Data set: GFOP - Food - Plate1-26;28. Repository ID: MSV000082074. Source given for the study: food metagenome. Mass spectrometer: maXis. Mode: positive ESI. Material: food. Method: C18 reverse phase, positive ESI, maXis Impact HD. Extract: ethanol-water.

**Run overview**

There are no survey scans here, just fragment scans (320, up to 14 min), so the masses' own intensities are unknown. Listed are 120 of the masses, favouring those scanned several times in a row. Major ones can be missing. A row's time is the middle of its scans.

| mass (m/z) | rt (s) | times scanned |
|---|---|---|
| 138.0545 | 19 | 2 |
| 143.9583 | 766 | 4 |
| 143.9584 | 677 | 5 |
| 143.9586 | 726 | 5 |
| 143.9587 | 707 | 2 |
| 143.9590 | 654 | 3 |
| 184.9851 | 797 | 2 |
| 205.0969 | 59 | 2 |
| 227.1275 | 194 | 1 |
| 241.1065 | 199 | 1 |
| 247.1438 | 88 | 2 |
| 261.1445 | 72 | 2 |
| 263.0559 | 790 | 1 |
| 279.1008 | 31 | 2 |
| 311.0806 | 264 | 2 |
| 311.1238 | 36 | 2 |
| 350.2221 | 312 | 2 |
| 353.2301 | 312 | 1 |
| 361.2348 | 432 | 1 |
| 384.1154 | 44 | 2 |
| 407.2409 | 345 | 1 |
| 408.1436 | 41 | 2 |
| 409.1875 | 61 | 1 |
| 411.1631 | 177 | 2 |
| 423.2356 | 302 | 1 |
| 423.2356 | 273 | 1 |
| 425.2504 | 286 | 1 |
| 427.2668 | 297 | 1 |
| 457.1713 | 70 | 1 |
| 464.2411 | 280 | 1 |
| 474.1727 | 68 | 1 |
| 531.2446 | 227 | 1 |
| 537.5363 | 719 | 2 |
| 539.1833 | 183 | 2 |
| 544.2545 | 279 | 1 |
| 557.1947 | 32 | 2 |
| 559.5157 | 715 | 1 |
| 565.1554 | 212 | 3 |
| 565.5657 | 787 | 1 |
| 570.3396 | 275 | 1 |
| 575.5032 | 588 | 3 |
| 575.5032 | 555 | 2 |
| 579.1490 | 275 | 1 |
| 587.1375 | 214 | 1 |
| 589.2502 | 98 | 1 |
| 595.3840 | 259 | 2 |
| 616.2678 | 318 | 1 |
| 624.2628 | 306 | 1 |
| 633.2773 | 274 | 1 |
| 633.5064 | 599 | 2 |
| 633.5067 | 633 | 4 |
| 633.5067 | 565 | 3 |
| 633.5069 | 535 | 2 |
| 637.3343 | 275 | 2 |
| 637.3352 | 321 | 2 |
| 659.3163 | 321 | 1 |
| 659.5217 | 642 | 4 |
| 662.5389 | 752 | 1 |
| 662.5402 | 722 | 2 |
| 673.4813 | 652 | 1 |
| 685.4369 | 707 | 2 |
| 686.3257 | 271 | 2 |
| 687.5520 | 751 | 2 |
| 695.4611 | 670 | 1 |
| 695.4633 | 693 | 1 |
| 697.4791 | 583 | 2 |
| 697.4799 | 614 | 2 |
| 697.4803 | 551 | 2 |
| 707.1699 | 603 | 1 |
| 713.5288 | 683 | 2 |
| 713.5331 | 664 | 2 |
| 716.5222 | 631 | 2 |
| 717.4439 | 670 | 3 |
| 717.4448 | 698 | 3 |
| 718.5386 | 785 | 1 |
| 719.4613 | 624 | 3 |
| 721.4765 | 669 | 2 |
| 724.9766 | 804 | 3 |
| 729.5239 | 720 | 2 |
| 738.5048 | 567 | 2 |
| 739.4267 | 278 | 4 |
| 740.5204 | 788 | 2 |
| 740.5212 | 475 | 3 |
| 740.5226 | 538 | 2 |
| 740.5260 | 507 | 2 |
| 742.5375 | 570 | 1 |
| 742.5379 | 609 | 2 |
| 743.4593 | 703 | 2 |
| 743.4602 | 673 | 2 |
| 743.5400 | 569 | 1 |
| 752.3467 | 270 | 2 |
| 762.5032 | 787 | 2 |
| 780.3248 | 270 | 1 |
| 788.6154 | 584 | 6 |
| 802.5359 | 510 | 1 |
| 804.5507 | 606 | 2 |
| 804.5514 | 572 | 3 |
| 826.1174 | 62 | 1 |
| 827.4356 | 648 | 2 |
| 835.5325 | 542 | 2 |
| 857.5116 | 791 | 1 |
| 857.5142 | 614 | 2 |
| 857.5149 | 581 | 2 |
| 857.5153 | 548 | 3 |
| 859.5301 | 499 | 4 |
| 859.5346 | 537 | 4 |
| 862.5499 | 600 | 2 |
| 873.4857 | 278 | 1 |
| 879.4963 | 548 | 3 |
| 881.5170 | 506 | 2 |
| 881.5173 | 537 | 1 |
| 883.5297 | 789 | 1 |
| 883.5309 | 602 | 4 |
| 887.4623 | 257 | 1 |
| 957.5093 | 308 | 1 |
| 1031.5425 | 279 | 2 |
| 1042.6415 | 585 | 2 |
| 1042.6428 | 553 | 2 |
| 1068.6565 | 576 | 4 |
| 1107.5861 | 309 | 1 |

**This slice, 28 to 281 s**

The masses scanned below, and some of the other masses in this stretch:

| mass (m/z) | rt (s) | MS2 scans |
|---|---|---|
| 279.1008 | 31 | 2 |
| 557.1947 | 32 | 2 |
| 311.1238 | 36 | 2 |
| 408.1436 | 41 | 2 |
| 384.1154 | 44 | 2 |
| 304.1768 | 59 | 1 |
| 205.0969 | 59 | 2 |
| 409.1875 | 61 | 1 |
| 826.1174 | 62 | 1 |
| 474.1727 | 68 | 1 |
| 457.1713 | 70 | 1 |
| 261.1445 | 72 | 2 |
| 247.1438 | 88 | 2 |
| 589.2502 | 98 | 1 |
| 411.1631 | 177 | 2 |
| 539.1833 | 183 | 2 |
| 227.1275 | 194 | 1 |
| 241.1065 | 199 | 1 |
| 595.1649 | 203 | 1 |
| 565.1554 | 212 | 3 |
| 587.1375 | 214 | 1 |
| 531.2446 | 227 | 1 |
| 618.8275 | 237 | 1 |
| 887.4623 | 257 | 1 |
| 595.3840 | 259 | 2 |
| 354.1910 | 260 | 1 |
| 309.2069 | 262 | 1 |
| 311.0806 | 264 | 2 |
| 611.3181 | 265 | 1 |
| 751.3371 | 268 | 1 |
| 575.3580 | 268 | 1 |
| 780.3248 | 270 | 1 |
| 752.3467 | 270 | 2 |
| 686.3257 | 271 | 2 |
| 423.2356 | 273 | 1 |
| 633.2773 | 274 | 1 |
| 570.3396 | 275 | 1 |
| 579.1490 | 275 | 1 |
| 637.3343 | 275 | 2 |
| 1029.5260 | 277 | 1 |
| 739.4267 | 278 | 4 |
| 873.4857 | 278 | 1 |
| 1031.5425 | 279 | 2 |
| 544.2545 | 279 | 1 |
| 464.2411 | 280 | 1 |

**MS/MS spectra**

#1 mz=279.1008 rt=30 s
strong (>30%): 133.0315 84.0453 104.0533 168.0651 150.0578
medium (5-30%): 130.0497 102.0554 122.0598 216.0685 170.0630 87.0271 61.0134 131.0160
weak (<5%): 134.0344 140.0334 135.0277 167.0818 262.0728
Likely gamma-Glutamylmethionine, CSCCC(NC(=O)CCC(N)C(=O)O)C(=O)O (C10H18N2O5S, [M+H]+). (p = 0.77). Likely class: Carboxylic acids and derivatives.
Ranked candidates for C10H18N2O5S [M+H]+: 77% gamma-Glutamylmethionine, CSCCC(NC(=O)CCC(N)C(=O)O)C(=O)O; 23% none of these

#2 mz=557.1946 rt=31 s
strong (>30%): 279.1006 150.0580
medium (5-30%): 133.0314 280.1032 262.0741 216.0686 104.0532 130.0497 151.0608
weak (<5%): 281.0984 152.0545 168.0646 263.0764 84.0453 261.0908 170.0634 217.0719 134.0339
Appears at about the same time as scan 1, and together they fit one molecule, C10H18N2O5S, as [M+H]+ there and [2M+H]+ here. [2M+H]+ of C10H18N2O5S; best candidate, uncertain: gamma-Glutamylmethionine, CSCCC(NC(=O)CCC(N)C(=O)O)C(=O)O. (p = 0.65) Likely class: Carboxylic acids and derivatives. Another ion of the same compound would help confirm this.

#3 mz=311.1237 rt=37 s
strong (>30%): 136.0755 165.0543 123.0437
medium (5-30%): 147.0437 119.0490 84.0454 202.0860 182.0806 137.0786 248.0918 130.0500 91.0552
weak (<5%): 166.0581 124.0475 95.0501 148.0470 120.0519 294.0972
Level 2: Glutamyltyrosine | C14H18N2O6 | [M+H]+ | NC(CCC(=O)NC(Cc1ccc(O)cc1)C(=O)O)C(=O)O Stereochemistry is not determined. Compound class: Organic acids and derivatives > Carboxylic acids and derivatives.

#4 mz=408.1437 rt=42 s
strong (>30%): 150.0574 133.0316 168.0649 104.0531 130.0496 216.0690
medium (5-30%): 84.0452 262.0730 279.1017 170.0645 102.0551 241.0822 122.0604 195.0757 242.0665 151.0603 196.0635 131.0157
Assigned product ions: 216.0690 C9H14NO3S+, 168.0649 C8H10NO3+, 150.0574 C5H12NO2S+, 133.0316 C5H9O2S+, 130.0496 C5H8NO3+, 104.0531 C4H10NS+. Likely formula C15H25N3O8S ([M+H]+, ion C15H26N3O8S+). (p = 0.97). Likely class: Carboxylic acids and derivatives.
Ranked candidates for C15H25N3O8S [M+H]+: 23% gamma-Glutamyl-gamma-glutamyl-methionine, CSCCC(NC(=O)CCC(NC(=O)CCC(N)C(=O)O)C(=O)O)C(=O)O; 3% CSCCC(NC(=O)CCC(N)C(=O)NC(CCC(=O)O)C(=O)O)C(=O)O (in silico); 74% none of these

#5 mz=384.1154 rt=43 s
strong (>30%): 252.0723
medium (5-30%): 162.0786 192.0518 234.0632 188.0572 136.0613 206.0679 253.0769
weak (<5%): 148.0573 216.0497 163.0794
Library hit: S-N6-succinyladenosine; C14H17N5O8; [M+H]+; C1(n2cnc3c(NC(CC(=O)O)C(=O)O)ncnc32)OC(CO)C(O)C1O.

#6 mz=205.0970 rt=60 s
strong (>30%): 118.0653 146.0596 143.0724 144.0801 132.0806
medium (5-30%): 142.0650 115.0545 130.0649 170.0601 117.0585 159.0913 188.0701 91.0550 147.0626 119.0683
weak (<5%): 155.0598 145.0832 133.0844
Tryptophan, C11H12N2O2, [M+H]+, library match (level 2). SMILES NC(Cc1c[nH]c2ccccc12)C(=O)O. (Indoles and derivatives)

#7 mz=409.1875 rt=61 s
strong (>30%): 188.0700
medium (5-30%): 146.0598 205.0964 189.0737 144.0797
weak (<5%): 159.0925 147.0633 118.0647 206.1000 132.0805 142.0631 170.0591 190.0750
Comes out with scan 6, and the two masses fit one molecule, C11H12N2O2, as [M+H]+ there and [2M+H]+ here. That would make the ion C22H25N4O4+.

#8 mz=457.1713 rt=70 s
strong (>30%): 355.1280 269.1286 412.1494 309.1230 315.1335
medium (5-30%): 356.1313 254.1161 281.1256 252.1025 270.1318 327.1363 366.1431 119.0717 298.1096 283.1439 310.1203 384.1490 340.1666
Likely formula C22H24N4O7 ([M+H]+, ion C22H25N4O7+). (p = 0.74).
Ranked candidates for C22H24N4O7 [M+H]+: 34% NC(=O)CC1NC(=O)C(N)Cc2ccc(O)c(c2)Oc2ccc(cc2)CC(C(=O)O)NC1=O; 9% CC1NC(=O)C(NC(=O)CN)c2ccc(O)c(c2)-c2cc(ccc2O)CC(C(=O)O)NC1=O; 7% NC(=O)CC1NC(=O)C(N)Cc2ccc(O)c(c2)Oc2cccc(c2)CC(C(=O)O)NC1=O; 3% CN(C(=O)CN)C1C(=O)NCC(=O)NC(C(=O)O)Cc2ccc(O)c(c2)-c2cc1ccc2O; 47% none of these

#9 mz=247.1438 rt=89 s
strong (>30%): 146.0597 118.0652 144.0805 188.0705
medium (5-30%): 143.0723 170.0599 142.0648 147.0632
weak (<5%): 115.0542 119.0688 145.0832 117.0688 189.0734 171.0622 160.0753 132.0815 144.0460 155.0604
Fragments: 146.0597 C9H8NO+, 118.0652 C8H8N+. The ion is C14H19N2O2+. (p = 1.00) Likely class: Carboxylic acids and derivatives.

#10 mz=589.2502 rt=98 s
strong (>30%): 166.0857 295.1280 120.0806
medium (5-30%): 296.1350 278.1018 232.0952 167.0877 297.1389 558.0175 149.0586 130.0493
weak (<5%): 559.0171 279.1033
The ion is C28H37N4O10+. (p = 1.00) Likely class: Carboxylic acids and derivatives.

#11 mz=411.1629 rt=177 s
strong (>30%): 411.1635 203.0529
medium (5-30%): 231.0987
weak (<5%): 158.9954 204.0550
Likely formula C18H28O9 ([M+Na]+, ion C18H28NaO9+). (p = 0.96)

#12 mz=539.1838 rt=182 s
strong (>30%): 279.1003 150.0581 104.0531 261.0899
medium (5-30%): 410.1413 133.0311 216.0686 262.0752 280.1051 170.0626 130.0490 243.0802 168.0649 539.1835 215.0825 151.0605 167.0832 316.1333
Likely formula C20H34N4O9S2 ([M+H]+, ion C20H35N4O9S2+). (p = 0.97). Likely class: Carboxylic acids and derivatives.
Ranked candidates for C20H34N4O9S2 [M+H]+: 19% CSCCC(NC(=O)CCC(NC(=O)C(CCSC)NC(=O)CCC(N)C(=O)O)C(=O)O)C(=O)O (in silico); 81% none of these

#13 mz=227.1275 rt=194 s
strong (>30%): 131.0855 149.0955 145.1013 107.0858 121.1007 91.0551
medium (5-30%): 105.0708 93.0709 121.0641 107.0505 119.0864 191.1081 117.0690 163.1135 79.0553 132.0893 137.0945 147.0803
C12H18O4, seen as [M+H]+. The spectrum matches 12-hydroxyjasmonic acid, C(=CCC1C(=O)CCC1CC(=O)O)CCO (MSI level 2). Belongs to Lipids and lipid-like molecules > Fatty Acyls.

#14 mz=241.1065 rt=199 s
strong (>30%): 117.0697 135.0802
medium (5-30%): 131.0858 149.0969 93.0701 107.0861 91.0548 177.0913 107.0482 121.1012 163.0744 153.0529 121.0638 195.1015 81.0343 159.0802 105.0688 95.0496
Assigned ions: 135.0802 C9H11O+, 131.0858 C10H11+, 117.0697 C9H9+, 107.0861 C8H11+, 93.0701 C7H9+, 91.0548 C7H7+. Likely formula C12H16O5 ([M+H]+, ion C12H17O5+). (p = 0.92)

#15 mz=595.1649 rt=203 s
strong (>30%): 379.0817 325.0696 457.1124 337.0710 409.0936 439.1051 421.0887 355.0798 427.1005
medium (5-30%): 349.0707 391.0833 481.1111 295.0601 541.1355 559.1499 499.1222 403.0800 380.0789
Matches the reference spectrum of Vicenin 2. Formula C27H30O15, ion [M+H]+, structure O=c1cc(-c2ccc(O)cc2)oc2c(C3OC(CO)C(O)C(O)C3O)c(O)c(C3OC(CO)C(O)C(O)C3O)c(O)c12. Alternative with the same formula: 5,7-dihydroxy-3-(4-hydroxyphenyl)-6,8-bis[3,4,5-trihydroxy-6-(hydroxymethyl)oxan-2-yl]chromen-4-one (O=c1c(-c2ccc(O)cc2)coc2c(C3OC(CO)C(O)C(O)C3O)c(O)c(C3OC(CO)C(O)C(O)C3O)c(O)c12).

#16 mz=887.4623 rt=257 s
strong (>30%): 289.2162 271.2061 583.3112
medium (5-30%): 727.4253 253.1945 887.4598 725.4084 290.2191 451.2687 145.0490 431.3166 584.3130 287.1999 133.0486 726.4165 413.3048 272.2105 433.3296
Peaks explained: 289.2162 C19H29O2+, 271.2061 C19H27O+. Ion formula probably C44H71O18+. (p = 0.80). Likely class: Steroids and steroid derivatives.
Ranked candidates for C44H70O18 [M+H]+: 15% CC1=C(CCC(C)COC2OC(CO)C(O)C(O)C2O)OC2CC3C4CC(=O)C5CC(OC6OC(COC7OCC(O)C(O)C7O)C(O)C(O)C6O)CCC5(C)C4CCC3(C)C12; 8% CC1CCC2(OC1)OC1CC3C4CC(=O)C5CC(OC6OC(COC7OCC(O)C(O)C7O)C(O)C(OC7OC(CO)C(O)C(O)C7O)C6O)CCC5(C)C4CCC3(C)C1C2C; 7% CC1CCC2(OC1)OC1CC3C4CC=C5CC(OC6OC(CO)C(OC7OC(CO)C(O)C(O)C7O)C(O)C6OC6OC(O)C(O)C(O)C6O)CCC5(C)C4CCC3(C)C1C2C; 3% C=C(CCC1(O)OC2CC3C4CC=C5CC(OC6OC(CO)C(OC7OCC(O)C(O)C7O)C(O)C6O)CCC5(C)C4CCC3(C)C2C1C)COC1OC(CO)C(O)C(O)C1O; 3% CC1CCC2(OC1)OC1CC3C4CC=C5CC(OC6OC(CO)C(OC7C(O)OC(CO)C(O)C7O)C(O)C6OC6OC(O)C(O)C(O)C6O)CCC5(C)C4CCC3(C)C1C2C; 64% none of these

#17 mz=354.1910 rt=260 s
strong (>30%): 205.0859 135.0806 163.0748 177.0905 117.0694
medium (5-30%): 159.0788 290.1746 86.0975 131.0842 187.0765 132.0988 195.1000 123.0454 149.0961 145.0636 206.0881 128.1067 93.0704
Likely formula C18H27NO6 ([M+H]+, ion C18H28NO6+). (p = 0.88)

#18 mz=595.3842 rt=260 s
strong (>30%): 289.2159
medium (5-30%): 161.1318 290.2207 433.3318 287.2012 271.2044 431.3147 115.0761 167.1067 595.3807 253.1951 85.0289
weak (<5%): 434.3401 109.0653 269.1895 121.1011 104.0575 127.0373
Likely formula C33H54O9 ([M+H]+, ion C33H55O9+). (p = 0.92) Likely class: Steroids and steroid derivatives.

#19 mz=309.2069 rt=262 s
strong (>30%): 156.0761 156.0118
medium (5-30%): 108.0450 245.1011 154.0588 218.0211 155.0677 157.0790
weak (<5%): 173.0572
Small ions: 108.0450 C6H6NO+.

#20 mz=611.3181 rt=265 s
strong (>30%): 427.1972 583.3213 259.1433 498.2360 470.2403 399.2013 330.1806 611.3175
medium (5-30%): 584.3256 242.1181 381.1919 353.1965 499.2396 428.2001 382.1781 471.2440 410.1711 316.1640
Neutral losses: CO to 583.3213.

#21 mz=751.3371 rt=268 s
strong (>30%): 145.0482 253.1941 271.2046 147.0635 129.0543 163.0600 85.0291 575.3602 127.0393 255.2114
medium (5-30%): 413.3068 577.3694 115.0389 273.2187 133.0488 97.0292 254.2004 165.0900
Small ions: 129.0543 C6H9O3+, 127.0393 C6H7O3+, 115.0389 C5H7O3+.

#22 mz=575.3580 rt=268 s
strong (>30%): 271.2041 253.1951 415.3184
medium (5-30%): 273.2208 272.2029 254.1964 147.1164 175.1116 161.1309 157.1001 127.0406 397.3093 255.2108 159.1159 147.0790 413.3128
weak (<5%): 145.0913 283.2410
Assigned product ions: 415.3184 C27H43O3+, 273.2208 C19H29O+, 271.2041 C19H27O+, 253.1951 C19H25+, 175.1116 C12H15O+, 147.1164 C11H15+. Ion formula probably C33H51O8+. (p = 0.87). Likely class: Steroids and steroid derivatives.
Ranked candidates for C33H50O8 [M+H]+: 13% CC(=O)OCC1CCC2(OC1)OC1CC3C4CCC5CC(OC(C)=O)C(OC(C)=O)CC5(C)C4CCC3(C)C1C2C; 5% CC(=O)OC1CCC2(C)C(C1)C(OC(C)=O)CC1C2CCC2(C)C1CC1OC3(OCC(C)CC3OC(C)=O)C(C)C12; 82% none of these

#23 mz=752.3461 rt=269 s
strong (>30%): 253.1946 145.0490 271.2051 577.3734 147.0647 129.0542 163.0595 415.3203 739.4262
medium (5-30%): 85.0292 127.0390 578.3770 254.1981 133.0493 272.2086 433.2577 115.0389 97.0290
Small ions: 127.0390 C6H7O3+, 115.0389 C5H7O3+, 97.0290 C5H5O2+.

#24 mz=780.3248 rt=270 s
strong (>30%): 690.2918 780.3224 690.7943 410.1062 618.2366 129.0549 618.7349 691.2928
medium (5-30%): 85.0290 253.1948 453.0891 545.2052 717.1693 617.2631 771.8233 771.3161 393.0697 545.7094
Small ions: 129.0549 C6H9O3+, 85.0290 C4H5O2+.

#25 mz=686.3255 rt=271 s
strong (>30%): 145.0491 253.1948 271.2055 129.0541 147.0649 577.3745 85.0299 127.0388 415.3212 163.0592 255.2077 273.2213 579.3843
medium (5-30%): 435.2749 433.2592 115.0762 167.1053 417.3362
Small ions: 127.0388 C6H7O3+.

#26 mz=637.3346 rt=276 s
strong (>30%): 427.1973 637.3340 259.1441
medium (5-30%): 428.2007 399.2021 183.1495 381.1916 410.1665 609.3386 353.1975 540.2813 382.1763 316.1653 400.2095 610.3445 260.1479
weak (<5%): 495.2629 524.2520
Assigned ions: 609.3386 C32H45N6O6+, 427.1973 C22H27N4O5+, 410.1665 C17H24N5O7+, 399.2021 C21H27N4O4+, 259.1441 C15H19N2O2+, 183.1495 C10H19N2O+. Likely formula C33H44N6O7 ([M+H]+, ion C33H45N6O7+). (p = 0.90).
Ranked candidates for C33H44N6O7 [M+H]+: 7% CC(C)CC1NC(=O)C2CCCN2C(=O)C(NC(=O)C2CCC(=O)N2)C(C(C)C)c2ccc3c(c[nH]c3c2)CC(C(=O)O)NC1=O (in silico); 7% CCC(C)C1NC(=O)C2CCCN2C(=O)C(NC(=O)C2CCC(=O)N2)C(C(C)C)c2ccc3c(c[nH]c3c2)CC(C(=O)O)NC1=O (in silico); 86% none of these

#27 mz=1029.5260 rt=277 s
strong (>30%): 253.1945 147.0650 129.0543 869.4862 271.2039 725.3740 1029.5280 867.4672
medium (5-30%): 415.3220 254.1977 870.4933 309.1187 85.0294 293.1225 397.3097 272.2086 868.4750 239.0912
Peaks explained: 253.1945 C19H25+, 147.0650 C6H11O4+, 129.0543 C6H9O3+. The ion is C51H81O21+. (p = 0.98)

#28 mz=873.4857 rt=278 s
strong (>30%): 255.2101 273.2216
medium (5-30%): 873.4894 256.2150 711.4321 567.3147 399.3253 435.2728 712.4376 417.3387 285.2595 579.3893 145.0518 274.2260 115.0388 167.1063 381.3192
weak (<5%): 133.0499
Likely formula C44H72O17 ([M+H]+, ion C44H73O17+). (p = 0.86).
Ranked candidates for C44H72O17 [M+H]+: 11% CC1=C(CCC(C)COC2OC(CO)C(O)C(O)C2O)OC2CC3C4CCC5CC(OC6OC(COC7OCC(O)C(O)C7O)C(O)C(O)C6O)CCC5(C)C4CCC3(C)C12; 5% CC1CCC2(OC1)OC1CC3C4CCC5CC(OC6OC(COC7OCC(O)C(O)C7O)C(OC7OC(CO)C(O)C(O)C7O)C(O)C6O)CCC5(C)C4CCC3(C)C1C2C; 3% Capsicoside C2, CC1CCC2(OC1)OC1CC3C4CCC5CC(OC6OC(CO)C(OC7OC(CO)C(O)C(OC8OCC(O)C(O)C8O)C7O)C(O)C6O)CCC5(C)C4CCC3(C)C1C2C; 3% CC1CCC2(OC1)OC1CC3C4CCC5CC(OC6OC(CO)C(O)C(OC7OCC(O)C(O)C7O)C6OC6OC(CO)C(O)C(O)C6O)CCC5(C)C4CCC3(C)C1C2C; 78% none of these

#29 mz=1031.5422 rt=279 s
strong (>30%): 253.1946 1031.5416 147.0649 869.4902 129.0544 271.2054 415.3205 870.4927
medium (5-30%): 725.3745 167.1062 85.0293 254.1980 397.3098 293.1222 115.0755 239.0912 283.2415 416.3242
The ion is C51H83O21+. (p = 1.00) Likely class: Steroids and steroid derivatives.

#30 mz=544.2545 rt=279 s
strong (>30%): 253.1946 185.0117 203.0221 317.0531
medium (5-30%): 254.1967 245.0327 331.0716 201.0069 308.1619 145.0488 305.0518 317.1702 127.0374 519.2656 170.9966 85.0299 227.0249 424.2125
No confident match or formula.

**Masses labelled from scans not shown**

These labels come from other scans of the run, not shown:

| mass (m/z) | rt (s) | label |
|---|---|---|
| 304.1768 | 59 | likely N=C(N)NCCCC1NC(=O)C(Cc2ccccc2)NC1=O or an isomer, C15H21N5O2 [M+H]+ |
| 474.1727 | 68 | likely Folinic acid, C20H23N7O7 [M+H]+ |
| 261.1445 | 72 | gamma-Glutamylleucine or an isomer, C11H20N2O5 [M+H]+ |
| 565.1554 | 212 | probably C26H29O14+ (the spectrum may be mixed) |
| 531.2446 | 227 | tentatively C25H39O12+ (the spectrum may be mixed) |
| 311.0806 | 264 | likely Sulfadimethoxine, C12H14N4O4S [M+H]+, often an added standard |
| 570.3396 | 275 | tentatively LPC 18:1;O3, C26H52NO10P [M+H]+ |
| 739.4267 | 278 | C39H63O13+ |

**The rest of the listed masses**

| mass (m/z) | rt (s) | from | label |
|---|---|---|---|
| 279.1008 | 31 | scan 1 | likely gamma-Glutamylmethionine, C10H18N2O5S [M+H]+ |
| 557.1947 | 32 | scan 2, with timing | probably [2M+H]+ of the molecule that gives 279.1008 (likely gamma-Glutamylmethionine) |
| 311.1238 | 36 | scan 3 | putatively Glutamyltyrosine, C14H18N2O6 [M+H]+ |
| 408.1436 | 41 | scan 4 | probably C15H25N3O8S [M+H]+ |
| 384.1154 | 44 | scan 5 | putatively S-N6-succinyladenosine, C14H17N5O8 [M+H]+ |
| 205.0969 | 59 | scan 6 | putatively Tryptophan, C11H12N2O2 [M+H]+ |
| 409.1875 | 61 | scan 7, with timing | probably [2M+H]+ of the molecule that gives 205.0969 (putatively Tryptophan) |
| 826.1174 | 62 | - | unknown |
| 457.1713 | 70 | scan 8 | probably C22H24N4O7 [M+H]+ |
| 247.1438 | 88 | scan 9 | C14H19N2O2+ |
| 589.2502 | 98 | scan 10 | C28H37N4O10+ |
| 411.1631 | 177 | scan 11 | probably C18H28O9 [M+Na]+ |
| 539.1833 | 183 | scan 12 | probably C20H34N4O9S2 [M+H]+ |
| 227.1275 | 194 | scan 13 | putatively 12-hydroxyjasmonic acid, C12H18O4 [M+H]+ |
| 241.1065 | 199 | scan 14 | probably C12H16O5 [M+H]+ |
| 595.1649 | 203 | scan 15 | putatively Vicenin 2 or an isomer, C27H30O15 [M+H]+ |
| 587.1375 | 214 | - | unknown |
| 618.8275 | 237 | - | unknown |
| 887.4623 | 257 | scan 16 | tentatively C44H71O18+ |
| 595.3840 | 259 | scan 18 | probably C33H54O9 [M+H]+ |
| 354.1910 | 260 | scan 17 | probably C18H27NO6 [M+H]+ |
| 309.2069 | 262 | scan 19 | unknown |
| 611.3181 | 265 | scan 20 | unknown |
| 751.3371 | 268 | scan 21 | unknown |
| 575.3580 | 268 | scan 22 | tentatively C33H51O8+ |
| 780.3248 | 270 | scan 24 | unknown |
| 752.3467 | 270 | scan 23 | unknown |
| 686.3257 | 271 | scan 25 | unknown |
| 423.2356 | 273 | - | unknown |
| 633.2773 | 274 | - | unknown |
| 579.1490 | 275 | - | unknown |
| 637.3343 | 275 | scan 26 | probably C33H44N6O7 [M+H]+ |
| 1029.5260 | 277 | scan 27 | C51H81O21+ |
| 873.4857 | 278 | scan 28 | probably C44H72O17 [M+H]+ |
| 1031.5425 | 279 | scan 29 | C51H83O21+ |
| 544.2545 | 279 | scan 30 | unknown |
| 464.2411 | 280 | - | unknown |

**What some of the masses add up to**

- At 31 s, 2 masses probably come from one molecule, likely gamma-Glutamylmethionine (C10H18N2O5S): 279.1008 [M+H]+ and 557.1947 [2M+H]+.
- At 59 s, 2 masses probably come from one molecule, putatively Tryptophan (C11H12N2O2): 205.0969 [M+H]+ and 409.1875 [2M+H]+.